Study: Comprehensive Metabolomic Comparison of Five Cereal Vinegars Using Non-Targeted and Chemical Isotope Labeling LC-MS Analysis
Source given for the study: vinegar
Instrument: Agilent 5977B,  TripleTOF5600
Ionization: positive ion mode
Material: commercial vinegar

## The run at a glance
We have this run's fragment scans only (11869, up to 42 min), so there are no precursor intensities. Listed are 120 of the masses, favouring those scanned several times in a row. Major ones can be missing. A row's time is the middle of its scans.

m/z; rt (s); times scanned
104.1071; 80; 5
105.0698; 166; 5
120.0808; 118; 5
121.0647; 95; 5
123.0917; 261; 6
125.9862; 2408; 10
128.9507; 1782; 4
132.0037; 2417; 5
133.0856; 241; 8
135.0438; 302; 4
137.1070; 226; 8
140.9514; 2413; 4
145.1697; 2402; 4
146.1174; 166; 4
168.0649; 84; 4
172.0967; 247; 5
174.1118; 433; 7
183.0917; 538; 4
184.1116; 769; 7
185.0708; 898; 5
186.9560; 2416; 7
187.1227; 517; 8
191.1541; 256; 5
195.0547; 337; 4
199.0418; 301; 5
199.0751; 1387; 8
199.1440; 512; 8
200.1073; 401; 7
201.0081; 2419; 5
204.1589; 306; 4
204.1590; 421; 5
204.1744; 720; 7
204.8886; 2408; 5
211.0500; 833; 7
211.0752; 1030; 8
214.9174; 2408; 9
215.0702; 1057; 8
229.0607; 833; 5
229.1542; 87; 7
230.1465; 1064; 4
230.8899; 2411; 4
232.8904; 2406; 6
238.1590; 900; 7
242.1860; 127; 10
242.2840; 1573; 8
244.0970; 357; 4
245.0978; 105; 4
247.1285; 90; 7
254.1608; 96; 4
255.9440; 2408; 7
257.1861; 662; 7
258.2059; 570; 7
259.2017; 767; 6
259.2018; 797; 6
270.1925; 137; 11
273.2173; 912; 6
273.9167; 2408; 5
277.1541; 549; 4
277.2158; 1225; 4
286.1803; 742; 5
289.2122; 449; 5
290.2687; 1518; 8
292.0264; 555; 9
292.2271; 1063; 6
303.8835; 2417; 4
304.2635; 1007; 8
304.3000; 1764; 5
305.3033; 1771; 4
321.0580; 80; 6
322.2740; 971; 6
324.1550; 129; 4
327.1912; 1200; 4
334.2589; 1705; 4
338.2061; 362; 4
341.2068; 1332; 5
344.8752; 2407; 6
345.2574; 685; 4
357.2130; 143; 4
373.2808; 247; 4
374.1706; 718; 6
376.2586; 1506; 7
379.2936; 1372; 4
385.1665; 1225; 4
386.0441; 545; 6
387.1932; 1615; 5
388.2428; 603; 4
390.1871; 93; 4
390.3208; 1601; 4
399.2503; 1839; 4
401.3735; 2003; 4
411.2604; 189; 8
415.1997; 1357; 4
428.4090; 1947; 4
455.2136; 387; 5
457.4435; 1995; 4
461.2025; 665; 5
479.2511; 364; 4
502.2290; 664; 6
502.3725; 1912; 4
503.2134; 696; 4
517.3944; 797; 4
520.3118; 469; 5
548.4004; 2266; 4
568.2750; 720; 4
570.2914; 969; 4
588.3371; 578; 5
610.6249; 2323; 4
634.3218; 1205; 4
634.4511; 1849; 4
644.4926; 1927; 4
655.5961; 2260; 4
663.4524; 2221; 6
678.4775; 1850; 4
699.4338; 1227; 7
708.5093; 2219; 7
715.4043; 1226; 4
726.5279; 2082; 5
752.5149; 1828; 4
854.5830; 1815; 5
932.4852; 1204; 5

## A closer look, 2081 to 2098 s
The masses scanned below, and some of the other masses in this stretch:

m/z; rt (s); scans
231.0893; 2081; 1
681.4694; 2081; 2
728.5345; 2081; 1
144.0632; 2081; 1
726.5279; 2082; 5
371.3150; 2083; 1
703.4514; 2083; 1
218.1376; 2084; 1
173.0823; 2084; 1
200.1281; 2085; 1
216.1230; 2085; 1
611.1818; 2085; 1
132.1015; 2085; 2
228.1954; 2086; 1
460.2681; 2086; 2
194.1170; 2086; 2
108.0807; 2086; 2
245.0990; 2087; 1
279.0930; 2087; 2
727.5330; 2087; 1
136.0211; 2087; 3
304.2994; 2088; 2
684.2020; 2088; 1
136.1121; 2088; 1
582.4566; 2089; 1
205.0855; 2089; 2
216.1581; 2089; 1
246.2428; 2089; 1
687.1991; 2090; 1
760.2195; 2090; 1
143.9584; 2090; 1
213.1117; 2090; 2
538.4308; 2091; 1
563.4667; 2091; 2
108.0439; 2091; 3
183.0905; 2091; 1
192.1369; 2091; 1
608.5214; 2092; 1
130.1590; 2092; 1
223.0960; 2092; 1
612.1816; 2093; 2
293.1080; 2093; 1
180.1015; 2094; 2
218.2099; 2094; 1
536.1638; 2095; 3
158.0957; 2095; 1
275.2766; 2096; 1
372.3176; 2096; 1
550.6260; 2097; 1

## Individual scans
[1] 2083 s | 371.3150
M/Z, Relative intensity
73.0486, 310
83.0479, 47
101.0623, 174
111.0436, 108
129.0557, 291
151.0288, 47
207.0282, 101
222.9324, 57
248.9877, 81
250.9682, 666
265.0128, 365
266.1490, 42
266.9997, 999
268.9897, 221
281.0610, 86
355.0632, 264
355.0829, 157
Reads as siloxane background ion.

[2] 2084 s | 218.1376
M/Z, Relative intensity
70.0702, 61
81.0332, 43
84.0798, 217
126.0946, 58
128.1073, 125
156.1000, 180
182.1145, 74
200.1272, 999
Assigned ions: 200.1272 C10H18NO3+, 84.0798 C5H10N+. Composition C10H20NO4+; not identified further.

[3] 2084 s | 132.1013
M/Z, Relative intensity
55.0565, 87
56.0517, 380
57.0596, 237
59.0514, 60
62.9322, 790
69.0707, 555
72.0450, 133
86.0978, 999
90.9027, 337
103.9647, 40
Composition C6H14NO2+; not identified further. A better scan would help confirm this. Some main peaks are unassigned, so the spectrum may be mixed.

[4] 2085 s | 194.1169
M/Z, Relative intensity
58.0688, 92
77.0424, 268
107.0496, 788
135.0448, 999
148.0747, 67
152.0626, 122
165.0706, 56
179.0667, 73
Neutral losses: C3H9N to 135.0448. Candidate ion formulas, none certain: C11H16NO2+ 0.57. The first would be C11H15NO2 as [M+H]+. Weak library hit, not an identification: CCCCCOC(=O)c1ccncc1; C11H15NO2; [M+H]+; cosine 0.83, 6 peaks.

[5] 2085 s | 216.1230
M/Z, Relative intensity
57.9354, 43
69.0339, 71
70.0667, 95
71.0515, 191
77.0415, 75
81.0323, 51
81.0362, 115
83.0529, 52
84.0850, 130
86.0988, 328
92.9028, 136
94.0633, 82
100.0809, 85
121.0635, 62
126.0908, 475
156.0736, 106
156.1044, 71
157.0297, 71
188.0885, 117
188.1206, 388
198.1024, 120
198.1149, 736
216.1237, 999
Neutral losses: C6H10O4 to 70.0667. Fragments: 126.0908 C7H12NO+, 81.0323 C5H5O+, 69.0339 C4H5O+. Best ion formula, uncertain: C10H18NO4+.

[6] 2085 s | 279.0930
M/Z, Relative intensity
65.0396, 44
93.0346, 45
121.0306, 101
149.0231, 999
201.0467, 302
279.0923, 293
Neutral losses: C6H6 to 201.0467. Composition C18H16OP+; not identified further. Some main peaks are unassigned, so the spectrum may be mixed.

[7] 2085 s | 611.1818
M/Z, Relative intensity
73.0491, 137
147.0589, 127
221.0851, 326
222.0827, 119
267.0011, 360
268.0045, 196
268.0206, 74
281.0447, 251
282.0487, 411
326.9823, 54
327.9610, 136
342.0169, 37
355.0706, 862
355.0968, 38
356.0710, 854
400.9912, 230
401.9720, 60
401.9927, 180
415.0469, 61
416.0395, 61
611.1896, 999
Reads as siloxane background ion. A better scan would help confirm this.

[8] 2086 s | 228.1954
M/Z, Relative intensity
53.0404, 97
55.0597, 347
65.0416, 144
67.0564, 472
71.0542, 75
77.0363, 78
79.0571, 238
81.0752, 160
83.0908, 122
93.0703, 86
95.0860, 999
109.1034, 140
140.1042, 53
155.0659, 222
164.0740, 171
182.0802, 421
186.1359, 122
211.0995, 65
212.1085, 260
Assigned ions: 95.0860 C7H11+, 93.0703 C7H9+. Composition C13H26NO2+; not identified further. Some main peaks are unassigned, so the spectrum may be mixed.

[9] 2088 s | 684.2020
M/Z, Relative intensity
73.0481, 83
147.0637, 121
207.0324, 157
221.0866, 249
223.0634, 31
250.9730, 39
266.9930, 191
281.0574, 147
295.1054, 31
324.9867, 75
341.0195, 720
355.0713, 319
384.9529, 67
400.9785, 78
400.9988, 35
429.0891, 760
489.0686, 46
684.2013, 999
Reads as siloxane background ion.

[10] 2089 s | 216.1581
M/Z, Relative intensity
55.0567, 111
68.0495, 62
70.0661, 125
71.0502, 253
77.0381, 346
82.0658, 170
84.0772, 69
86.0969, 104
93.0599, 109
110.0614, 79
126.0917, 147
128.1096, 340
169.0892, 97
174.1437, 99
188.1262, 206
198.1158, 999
Neutral losses: C2H4 to 188.1262. Ion C11H22NO3+, likely [M+H]+ of C11H21NO3; structure open.

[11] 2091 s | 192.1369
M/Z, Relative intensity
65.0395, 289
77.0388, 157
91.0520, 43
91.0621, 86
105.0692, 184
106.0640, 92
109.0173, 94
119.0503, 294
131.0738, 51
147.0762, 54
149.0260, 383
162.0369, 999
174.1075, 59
By mass alone: 77.0388 C6H5+.

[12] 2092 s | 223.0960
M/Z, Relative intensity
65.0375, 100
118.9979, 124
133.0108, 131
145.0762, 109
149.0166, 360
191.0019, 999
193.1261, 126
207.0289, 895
Composition C12H15O4+; not identified further. Another ion of the same compound would help confirm this. Some main peaks are unassigned, so the spectrum may be mixed.

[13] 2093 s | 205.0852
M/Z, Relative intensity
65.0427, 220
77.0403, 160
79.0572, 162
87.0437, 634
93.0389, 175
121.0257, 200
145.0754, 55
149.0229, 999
Neutral losses: C4H8 to 149.0229. Ion C12H13O3+, likely [M+H]+ of C12H12O3; structure open. Likely class: Benzene and substituted derivatives.

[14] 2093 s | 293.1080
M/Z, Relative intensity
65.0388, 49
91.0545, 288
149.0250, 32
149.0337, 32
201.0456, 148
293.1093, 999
Ion C19H18OP+, likely [M+H]+ of C19H17OP; structure open.

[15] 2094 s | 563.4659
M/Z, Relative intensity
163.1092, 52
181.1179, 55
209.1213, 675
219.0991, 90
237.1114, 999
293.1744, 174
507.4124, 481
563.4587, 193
Ion C35H63O5+, likely [M+H]+ of C35H62O5; structure open. A better scan would help confirm this.

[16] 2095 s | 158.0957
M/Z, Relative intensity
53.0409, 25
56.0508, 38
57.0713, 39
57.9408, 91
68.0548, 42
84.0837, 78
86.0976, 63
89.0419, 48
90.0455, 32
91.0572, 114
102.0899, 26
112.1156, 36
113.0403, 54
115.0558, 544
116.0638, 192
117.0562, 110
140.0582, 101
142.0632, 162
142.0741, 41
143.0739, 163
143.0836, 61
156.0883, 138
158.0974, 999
Best ion formula, uncertain: C11H12N+. A better scan would help confirm this.

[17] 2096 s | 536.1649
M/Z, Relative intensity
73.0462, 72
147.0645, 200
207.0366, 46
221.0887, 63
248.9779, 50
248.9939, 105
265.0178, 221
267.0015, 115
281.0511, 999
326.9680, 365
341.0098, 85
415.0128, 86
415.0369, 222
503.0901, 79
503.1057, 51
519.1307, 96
Reads as siloxane background ion.

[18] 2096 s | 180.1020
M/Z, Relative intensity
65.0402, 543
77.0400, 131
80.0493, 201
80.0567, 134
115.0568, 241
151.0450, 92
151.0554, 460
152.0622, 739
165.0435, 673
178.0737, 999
Ion C10H14NO2+, likely [M+H]+ of C10H13NO2; structure open. Some main peaks are unassigned, so the spectrum may be mixed.

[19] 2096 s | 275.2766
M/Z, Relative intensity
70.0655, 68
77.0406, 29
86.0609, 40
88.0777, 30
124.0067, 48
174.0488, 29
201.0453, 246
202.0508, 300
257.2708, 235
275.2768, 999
By mass alone: 70.0655 C4H8N+. Often a marker: 70.0655 (proline immonium); isomers are possible.

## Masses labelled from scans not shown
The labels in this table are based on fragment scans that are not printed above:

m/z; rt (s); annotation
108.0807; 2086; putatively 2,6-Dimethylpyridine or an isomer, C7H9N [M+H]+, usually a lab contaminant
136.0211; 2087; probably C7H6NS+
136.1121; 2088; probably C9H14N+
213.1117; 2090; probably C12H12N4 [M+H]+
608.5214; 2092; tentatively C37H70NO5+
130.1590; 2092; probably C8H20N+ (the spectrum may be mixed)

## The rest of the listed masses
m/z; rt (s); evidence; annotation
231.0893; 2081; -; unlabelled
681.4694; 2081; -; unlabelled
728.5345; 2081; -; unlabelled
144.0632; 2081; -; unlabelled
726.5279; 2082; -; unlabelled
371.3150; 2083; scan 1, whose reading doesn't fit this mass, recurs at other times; unlabelled (perhaps background, or a peak's tail)
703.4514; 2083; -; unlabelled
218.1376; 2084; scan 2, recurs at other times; C10H20NO4+ (perhaps background, or a peak's tail)
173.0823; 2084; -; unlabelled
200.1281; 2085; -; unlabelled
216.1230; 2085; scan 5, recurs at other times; tentatively C10H18NO4+ (perhaps background, or a peak's tail)
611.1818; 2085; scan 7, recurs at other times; probably a siloxane background ion (perhaps background, or a peak's tail)
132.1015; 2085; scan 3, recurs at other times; probably C6H14NO2+ (the spectrum may be mixed) (perhaps background, or a peak's tail)
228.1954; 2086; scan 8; probably C13H26NO2+ (the spectrum may be mixed)
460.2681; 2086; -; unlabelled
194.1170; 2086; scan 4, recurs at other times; unlabelled (perhaps background, or a peak's tail)
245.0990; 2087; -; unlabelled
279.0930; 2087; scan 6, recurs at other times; probably C18H16OP+ (the spectrum may be mixed) (perhaps background, or a peak's tail)
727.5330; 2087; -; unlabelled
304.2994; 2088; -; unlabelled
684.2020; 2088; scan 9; probably a siloxane background ion
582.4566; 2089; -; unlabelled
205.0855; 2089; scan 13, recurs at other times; probably C12H12O3 [M+H]+ (perhaps background, or a peak's tail)
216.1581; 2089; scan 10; probably C11H21NO3 [M+H]+
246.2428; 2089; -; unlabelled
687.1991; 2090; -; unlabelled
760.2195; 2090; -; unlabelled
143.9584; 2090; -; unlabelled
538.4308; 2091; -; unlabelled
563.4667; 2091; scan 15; probably C35H62O5 [M+H]+
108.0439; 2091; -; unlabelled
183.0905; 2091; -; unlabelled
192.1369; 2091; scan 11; unlabelled
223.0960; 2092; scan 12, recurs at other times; probably C12H15O4+ (the spectrum may be mixed) (perhaps background, or a peak's tail)
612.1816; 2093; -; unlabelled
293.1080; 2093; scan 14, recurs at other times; probably C19H17OP [M+H]+ (perhaps background, or a peak's tail)
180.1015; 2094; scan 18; probably C10H13NO2 [M+H]+ (the spectrum may be mixed)
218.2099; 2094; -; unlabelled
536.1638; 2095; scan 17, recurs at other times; probably a siloxane background ion (perhaps background, or a peak's tail)
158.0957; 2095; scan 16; tentatively C11H12N+
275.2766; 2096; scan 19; unlabelled
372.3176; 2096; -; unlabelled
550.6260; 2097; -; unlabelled